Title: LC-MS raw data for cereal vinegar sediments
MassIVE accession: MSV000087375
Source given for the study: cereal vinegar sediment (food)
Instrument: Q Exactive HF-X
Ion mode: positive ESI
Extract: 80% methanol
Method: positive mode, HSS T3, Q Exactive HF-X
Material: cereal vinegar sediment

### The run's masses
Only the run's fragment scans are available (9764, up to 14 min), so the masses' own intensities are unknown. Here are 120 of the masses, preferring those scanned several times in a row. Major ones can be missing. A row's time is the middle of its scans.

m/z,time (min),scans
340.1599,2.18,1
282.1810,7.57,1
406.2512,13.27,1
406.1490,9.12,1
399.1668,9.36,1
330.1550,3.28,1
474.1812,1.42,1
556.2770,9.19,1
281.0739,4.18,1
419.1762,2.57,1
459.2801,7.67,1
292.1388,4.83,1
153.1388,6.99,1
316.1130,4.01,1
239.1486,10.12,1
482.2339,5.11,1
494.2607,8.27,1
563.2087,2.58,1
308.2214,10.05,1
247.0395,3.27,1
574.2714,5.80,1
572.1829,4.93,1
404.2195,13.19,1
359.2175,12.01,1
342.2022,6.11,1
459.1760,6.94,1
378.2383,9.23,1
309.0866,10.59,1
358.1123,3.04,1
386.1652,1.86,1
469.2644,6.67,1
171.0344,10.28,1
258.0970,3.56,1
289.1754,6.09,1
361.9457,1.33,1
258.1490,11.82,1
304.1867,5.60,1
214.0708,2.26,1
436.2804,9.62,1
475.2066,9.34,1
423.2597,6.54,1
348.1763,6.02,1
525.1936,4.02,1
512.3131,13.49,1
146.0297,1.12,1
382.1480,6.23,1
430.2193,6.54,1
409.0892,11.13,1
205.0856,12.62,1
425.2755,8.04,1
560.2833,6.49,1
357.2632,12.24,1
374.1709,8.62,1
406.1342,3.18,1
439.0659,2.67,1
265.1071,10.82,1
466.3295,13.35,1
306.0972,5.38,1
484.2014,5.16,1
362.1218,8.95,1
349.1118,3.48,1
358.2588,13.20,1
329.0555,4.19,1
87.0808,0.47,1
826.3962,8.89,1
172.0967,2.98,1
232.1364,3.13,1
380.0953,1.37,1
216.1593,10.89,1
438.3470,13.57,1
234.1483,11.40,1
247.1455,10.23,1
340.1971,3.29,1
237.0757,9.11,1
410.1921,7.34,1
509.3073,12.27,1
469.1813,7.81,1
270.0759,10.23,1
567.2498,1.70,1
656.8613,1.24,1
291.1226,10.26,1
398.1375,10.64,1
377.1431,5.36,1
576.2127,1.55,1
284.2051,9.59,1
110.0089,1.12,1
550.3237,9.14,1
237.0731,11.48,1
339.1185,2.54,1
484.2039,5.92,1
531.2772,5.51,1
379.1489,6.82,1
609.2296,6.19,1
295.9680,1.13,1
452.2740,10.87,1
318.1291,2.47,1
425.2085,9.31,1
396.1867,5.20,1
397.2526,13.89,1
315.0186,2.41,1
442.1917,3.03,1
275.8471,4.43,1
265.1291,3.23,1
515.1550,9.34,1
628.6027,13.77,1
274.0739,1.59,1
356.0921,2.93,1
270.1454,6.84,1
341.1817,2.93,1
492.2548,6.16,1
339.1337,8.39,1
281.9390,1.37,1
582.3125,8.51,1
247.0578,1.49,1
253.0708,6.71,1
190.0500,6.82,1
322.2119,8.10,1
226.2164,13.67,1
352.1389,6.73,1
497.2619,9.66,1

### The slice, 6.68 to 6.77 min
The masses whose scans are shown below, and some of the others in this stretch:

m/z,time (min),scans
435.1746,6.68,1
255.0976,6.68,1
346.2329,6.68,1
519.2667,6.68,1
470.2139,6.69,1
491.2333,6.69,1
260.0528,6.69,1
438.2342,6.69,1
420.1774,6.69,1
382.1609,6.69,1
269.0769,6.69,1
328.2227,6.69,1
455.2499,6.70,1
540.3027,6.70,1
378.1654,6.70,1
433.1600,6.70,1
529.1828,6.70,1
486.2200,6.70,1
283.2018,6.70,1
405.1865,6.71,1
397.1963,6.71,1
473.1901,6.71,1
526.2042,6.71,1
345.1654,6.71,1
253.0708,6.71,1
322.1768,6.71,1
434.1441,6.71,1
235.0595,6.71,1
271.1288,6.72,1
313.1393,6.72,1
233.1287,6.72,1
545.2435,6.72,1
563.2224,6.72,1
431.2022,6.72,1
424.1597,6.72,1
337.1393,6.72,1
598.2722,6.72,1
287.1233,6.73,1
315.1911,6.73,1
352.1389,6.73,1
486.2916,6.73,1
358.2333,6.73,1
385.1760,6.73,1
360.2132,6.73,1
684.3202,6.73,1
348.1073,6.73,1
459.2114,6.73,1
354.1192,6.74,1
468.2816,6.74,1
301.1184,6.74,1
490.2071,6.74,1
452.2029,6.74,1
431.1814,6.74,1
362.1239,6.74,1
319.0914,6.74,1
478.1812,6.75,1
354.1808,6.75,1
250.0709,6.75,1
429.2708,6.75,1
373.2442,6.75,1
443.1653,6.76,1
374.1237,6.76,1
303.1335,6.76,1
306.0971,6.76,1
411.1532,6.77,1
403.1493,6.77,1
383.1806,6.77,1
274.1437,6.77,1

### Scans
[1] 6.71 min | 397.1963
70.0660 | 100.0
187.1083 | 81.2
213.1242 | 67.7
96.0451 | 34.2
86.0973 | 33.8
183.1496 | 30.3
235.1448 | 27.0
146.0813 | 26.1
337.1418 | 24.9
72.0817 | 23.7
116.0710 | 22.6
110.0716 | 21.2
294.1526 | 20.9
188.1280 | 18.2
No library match. Formula candidates: C19H29N2O7+, score 0.39. Losses from the precursor: C6H10O5 to 235.1448. Fragments with one fitting formula: 146.0813 C6H12NO3+, 116.0710 C5H10NO2+, 96.0451 C5H6NO+, 86.0973 C5H12N+, 70.0660 C4H8N+.

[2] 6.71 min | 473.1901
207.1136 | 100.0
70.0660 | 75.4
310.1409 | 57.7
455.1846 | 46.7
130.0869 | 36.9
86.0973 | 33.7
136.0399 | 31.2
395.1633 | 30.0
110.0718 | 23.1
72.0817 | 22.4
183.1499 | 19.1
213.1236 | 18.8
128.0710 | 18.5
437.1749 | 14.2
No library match. No confident formula. Fragments with one fitting formula: 130.0869 C6H12NO2+, 128.0710 C6H10NO2+, 110.0718 C5H8N3+, 86.0973 C5H12N+, 70.0660 C4H8N+.

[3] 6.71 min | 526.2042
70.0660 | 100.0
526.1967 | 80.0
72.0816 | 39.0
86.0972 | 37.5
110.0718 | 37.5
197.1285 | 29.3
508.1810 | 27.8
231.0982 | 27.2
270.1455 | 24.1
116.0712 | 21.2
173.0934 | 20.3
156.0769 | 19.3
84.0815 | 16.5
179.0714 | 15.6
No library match. No confident formula. Fragments with one fitting formula: 116.0712 C5H10NO2+, 110.0718 C5H8N3+, 86.0972 C5H12N+, 72.0816 C4H10N+, 70.0660 C4H8N+.

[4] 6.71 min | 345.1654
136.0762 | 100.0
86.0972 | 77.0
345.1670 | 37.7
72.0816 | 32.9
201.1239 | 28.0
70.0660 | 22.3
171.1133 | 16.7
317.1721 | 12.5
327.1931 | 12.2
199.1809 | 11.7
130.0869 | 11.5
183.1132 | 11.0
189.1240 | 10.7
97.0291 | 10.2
Assigned ions: 201.1239 C9H17N2O3+, 171.1133 C8H15N2O2+, 136.0762 C8H10NO+, 86.0972 C5H12N+, 72.0816 C4H10N+, 70.0660 C4H8N+. Tentative composition C15H25N2O7+. Confidence 0.82.

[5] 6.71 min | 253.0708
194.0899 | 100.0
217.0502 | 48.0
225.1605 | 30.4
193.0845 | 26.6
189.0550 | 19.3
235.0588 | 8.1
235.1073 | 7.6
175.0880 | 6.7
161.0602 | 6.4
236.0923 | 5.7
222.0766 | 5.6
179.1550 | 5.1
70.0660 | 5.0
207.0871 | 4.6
Fragment formulas: 217.0502 C12H9O4+, 189.0550 C11H9O3+. Ion C12H13O6+, likely [M+H]+ of C12H12O6; structure open.

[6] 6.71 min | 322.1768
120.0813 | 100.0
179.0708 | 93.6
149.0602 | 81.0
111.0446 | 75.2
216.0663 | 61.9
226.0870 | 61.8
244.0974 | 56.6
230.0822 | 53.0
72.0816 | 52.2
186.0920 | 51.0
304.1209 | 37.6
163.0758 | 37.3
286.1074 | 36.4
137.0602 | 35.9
Assigned ions: 179.0708 C10H11O3+, 149.0602 C9H9O2+, 120.0813 C8H10N+. Ion C16H24N3O4+, likely [M+H]+ of C16H23N3O4; structure open. Confidence 0.97.

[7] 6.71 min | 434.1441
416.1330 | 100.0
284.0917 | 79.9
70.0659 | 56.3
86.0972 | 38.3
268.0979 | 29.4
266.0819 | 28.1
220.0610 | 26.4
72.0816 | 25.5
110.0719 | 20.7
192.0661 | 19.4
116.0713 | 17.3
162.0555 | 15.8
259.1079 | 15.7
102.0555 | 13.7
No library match. No confident formula. Fragments with one fitting formula: 116.0713 C5H10NO2+, 110.0719 C5H8N3+, 86.0972 C5H12N+, 72.0816 C4H10N+, 70.0659 C4H8N+.

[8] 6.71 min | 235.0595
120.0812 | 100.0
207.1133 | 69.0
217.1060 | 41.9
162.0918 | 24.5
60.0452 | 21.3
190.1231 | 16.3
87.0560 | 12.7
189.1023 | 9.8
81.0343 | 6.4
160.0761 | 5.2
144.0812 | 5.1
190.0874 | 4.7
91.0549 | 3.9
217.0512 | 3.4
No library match. No confident formula. Fragments with one fitting formula: 87.0560 C3H7N2O+, 81.0343 C5H5O+, 60.0452 C2H6NO+.

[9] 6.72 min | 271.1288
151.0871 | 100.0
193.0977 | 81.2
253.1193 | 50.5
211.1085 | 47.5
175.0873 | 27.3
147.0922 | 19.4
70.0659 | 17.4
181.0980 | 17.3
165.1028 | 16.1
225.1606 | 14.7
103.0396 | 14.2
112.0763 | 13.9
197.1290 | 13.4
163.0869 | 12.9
Fragments: 193.0977 C10H13N2O2+, 151.0871 C8H11N2O+. Ion C12H19N2O5+, likely [M+H]+ of C12H18N2O5; structure open. Confidence 0.85.

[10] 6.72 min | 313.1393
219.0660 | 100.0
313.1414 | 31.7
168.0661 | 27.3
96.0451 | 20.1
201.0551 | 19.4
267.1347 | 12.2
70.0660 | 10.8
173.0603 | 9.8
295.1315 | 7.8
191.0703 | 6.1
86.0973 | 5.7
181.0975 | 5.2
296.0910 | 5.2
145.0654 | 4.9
Tentative composition C14H21N2O6+. Another ion of the same compound would help confirm this. Confidence 0.65.

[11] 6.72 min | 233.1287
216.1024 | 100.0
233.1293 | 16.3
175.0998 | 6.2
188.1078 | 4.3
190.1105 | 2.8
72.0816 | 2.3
Fragments: 216.1024 C13H14NO2+, 188.1078 C12H14NO+. Composition C13H17N2O2+; not identified further. Confidence 0.93.

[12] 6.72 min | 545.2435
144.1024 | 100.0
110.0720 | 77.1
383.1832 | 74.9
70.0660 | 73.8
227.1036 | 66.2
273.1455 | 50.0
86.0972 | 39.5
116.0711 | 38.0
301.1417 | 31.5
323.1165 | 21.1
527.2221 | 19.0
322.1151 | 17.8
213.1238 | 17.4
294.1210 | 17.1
Fragments: 383.1832 C18H27N2O7+, 144.1024 C7H14NO2+, 110.0720 C5H8N3+. Tentative composition C23H37N4O11+. Confidence 0.56.

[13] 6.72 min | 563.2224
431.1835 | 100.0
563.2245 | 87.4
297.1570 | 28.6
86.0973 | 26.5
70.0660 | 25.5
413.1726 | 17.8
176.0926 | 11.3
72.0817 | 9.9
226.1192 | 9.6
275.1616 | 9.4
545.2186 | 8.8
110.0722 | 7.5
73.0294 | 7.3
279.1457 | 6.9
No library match. No confident formula. Losses from the precursor: C5H8O4 to 431.1835. Fragments with one fitting formula: 110.0722 C5H8N3+, 86.0973 C5H12N+, 70.0660 C4H8N+.

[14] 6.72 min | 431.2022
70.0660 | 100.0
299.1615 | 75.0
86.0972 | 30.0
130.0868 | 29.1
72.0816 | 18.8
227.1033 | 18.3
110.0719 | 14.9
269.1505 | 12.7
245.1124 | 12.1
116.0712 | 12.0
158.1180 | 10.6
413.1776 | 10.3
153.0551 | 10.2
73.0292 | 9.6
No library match. Formula candidates: C19H31N2O9+, score 0.54. Assuming C19H31N2O9+: fragments: 299.1615 C14H23N2O5+, 70.0660 C4H8N+. Losses from the precursor: C5H8O4 to 299.1615, C6H10O5 to 269.1505.

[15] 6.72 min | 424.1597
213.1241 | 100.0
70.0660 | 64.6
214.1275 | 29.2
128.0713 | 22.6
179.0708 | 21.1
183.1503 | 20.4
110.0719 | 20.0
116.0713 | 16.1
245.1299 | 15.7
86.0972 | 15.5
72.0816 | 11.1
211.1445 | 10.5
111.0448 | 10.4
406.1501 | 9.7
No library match. No confident formula. Fragments with one fitting formula: 128.0713 C6H10NO2+, 116.0713 C5H10NO2+, 110.0719 C5H8N3+, 86.0972 C5H12N+, 70.0660 C4H8N+.

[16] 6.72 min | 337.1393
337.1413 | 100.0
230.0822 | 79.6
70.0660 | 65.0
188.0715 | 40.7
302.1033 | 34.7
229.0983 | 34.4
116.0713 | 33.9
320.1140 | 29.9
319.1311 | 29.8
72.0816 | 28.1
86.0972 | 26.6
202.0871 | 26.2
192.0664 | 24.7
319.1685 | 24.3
Tentative composition C16H21N2O6+. Confidence 0.76.

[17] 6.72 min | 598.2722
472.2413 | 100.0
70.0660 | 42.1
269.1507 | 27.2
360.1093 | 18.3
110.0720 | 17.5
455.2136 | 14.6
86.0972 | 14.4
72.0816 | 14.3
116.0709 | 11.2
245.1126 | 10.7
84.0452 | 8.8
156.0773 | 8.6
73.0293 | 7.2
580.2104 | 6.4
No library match. No confident formula. Fragments with one fitting formula: 116.0709 C5H10NO2+, 110.0720 C5H8N3+, 86.0972 C5H12N+, 72.0816 C4H10N+, 70.0660 C4H8N+.

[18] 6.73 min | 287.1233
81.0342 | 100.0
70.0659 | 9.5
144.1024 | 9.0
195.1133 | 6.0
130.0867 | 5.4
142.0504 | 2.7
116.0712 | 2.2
Assigned ions: 81.0342 C5H5O+, 70.0659 C4H8N+. Composition C12H19N2O6+; not identified further. Confidence 0.97.

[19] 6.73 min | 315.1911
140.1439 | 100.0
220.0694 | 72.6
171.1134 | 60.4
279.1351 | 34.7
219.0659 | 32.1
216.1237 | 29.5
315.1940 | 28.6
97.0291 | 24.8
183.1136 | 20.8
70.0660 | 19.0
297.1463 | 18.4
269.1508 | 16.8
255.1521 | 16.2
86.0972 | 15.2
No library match. No confident formula. Losses from the precursor: C2H6O to 269.1508. Fragments with one fitting formula: 171.1134 C8H15N2O2+, 140.1439 C9H18N+, 97.0291 C5H5O2+, 86.0972 C5H12N+, 70.0660 C4H8N+.

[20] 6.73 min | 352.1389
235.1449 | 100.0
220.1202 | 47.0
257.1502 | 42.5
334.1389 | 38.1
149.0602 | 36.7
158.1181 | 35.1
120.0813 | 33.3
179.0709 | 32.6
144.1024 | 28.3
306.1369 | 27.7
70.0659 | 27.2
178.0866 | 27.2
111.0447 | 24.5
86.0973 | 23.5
Composition C17H22NO7+; not identified further. This scan alone may not settle the call. Confidence 0.96.

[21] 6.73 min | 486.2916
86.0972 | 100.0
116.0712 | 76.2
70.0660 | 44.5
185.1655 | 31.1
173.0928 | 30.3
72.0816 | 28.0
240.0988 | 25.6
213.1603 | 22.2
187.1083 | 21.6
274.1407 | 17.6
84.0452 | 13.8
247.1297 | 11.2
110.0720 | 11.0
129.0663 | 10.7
Assigned ions: 116.0712 C5H10NO2+, 86.0972 C5H12N+, 70.0660 C4H8N+. Ion C22H40N5O7+, likely [M+H]+ of C22H39N5O7; structure open. Confidence 0.99. Likely class: Polypeptides.

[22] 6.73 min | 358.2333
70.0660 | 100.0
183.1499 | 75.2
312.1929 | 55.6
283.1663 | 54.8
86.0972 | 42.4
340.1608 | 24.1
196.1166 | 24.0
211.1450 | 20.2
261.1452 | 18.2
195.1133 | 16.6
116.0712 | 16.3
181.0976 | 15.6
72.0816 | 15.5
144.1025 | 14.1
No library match. Formula candidates: C17H32N3O5+, score 0.46. Losses from the precursor: C2H6O to 312.1929. Fragments with one fitting formula: 144.1025 C7H14NO2+, 116.0712 C5H10NO2+, 86.0972 C5H12N+, 72.0816 C4H10N+, 70.0660 C4H8N+.

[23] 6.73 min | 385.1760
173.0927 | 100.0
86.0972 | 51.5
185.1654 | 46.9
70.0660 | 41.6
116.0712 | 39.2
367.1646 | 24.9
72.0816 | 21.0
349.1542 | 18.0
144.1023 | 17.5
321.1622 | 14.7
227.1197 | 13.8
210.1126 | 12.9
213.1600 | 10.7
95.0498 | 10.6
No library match. Formula candidates: C21H25N2O5+, score 0.76. If right, neutral C21H24N2O5, [M+H]+. Assuming C21H25N2O5+: assigned ions: 173.0927 C7H13N2O3+, 86.0972 C5H12N+, 70.0660 C4H8N+. Losses from the precursor: CH2O2 + H2O to 321.1622.

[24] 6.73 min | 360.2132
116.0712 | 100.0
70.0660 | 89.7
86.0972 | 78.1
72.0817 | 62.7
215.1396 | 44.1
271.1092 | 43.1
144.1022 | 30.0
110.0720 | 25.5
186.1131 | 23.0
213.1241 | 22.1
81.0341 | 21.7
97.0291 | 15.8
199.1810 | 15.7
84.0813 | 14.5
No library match. Formula candidates: C16H30N3O6+, score 0.77. If right, neutral C16H29N3O6, [M+H]+. Assuming C16H30N3O6+: fragments: 116.0712 C5H10NO2+, 70.0660 C4H8N+.

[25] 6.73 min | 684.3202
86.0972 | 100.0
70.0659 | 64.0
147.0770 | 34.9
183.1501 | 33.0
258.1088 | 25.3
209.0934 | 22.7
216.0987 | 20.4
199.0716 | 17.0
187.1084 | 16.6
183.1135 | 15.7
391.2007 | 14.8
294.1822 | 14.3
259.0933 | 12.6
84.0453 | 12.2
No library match. No confident formula. Fragments with one fitting formula: 147.0770 C5H11N2O3+, 86.0972 C5H12N+, 84.0453 C4H6NO+, 70.0659 C4H8N+.

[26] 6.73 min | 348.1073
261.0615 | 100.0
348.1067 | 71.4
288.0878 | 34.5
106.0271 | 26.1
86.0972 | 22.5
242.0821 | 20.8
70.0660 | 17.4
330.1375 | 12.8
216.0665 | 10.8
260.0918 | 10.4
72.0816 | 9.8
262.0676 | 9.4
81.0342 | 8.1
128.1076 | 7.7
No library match. No confident formula. Losses from the precursor: C2H4O2 to 288.0878, C5H8O4 to 216.0665. Fragments with one fitting formula: 128.1076 C7H14NO+, 86.0972 C5H12N+, 81.0342 C5H5O+, 72.0816 C4H10N+, 70.0660 C4H8N+.

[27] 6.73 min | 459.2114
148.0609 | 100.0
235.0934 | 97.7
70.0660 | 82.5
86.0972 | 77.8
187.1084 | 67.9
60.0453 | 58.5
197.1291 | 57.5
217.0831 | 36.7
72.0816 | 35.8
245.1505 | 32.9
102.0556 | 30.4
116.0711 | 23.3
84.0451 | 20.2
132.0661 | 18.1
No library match. No confident formula. Fragments with one fitting formula: 116.0711 C5H10NO2+, 102.0556 C4H8NO2+, 86.0972 C5H12N+, 72.0816 C4H10N+, 70.0660 C4H8N+.

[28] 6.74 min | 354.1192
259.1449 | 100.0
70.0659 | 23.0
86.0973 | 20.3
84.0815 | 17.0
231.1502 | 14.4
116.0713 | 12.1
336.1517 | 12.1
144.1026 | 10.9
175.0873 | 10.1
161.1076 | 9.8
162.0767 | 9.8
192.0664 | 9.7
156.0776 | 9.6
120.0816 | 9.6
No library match. No confident formula. Fragments with one fitting formula: 144.1026 C7H14NO2+, 116.0713 C5H10NO2+, 86.0973 C5H12N+, 84.0815 C5H10N+, 70.0659 C4H8N+.

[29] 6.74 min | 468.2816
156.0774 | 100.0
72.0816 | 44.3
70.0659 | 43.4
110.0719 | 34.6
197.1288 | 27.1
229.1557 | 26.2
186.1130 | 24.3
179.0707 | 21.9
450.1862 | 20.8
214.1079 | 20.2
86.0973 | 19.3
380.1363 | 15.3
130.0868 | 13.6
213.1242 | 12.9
Composition C22H38N5O6+; not identified further. Another ion of the same compound would help confirm this. Confidence 0.93.

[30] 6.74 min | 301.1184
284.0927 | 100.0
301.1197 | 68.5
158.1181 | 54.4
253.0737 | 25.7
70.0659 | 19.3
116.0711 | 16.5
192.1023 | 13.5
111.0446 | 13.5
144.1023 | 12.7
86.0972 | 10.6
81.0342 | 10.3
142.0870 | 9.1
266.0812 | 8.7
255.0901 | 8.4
Assigned product ions: 284.0927 C16H14NO4+, 116.0711 C5H10NO2+, 70.0659 C4H8N+. Tentative composition C16H17N2O4+. Confidence 0.82.

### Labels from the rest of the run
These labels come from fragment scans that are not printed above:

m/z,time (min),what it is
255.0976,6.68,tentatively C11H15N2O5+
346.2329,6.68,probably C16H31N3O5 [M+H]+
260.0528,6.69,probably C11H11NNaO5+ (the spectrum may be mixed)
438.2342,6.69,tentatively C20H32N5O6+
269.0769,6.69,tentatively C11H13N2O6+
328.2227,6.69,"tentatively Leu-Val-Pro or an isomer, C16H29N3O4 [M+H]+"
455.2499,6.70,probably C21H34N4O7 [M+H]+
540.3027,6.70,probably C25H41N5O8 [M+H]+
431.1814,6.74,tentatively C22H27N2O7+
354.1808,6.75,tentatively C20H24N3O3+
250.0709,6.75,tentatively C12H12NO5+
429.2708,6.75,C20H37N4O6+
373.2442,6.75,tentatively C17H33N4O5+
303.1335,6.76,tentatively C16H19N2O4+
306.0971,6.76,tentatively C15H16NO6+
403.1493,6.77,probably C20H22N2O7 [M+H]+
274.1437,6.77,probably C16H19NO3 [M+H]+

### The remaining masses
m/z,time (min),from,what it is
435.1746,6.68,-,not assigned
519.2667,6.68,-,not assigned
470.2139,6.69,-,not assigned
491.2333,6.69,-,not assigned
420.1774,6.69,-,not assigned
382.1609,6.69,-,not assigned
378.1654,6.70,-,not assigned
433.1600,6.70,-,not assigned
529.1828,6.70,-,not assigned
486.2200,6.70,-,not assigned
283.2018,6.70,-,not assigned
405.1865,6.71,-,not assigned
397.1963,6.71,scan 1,not assigned
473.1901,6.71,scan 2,not assigned
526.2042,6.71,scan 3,not assigned
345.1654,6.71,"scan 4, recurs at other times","tentatively C15H25N2O7+ (perhaps background, or a peak's tail)"
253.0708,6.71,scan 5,probably C12H12O6 [M+H]+
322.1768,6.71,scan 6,probably C16H23N3O4 [M+H]+
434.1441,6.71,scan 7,not assigned
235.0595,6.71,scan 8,not assigned
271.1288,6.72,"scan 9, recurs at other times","probably C12H18N2O5 [M+H]+ (perhaps background, or a peak's tail)"
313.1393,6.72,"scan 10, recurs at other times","tentatively C14H21N2O6+ (perhaps background, or a peak's tail)"
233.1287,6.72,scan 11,C13H17N2O2+
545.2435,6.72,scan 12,tentatively C23H37N4O11+
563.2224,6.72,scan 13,not assigned
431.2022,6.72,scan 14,not assigned
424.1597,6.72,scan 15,not assigned
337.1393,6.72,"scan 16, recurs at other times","tentatively C16H21N2O6+ (perhaps background, or a peak's tail)"
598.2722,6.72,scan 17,not assigned
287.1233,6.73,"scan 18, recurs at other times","C12H19N2O6+ (perhaps background, or a peak's tail)"
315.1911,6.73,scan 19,not assigned
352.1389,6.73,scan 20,probably C17H22NO7+
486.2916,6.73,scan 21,probably C22H39N5O7 [M+H]+
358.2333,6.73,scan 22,not assigned
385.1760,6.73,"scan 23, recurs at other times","not assigned (perhaps background, or a peak's tail)"
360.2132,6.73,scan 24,not assigned
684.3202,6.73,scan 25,not assigned
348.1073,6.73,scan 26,not assigned
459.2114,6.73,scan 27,not assigned
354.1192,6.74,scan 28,not assigned
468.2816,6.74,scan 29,probably C22H38N5O6+
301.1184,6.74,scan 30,tentatively C16H17N2O4+
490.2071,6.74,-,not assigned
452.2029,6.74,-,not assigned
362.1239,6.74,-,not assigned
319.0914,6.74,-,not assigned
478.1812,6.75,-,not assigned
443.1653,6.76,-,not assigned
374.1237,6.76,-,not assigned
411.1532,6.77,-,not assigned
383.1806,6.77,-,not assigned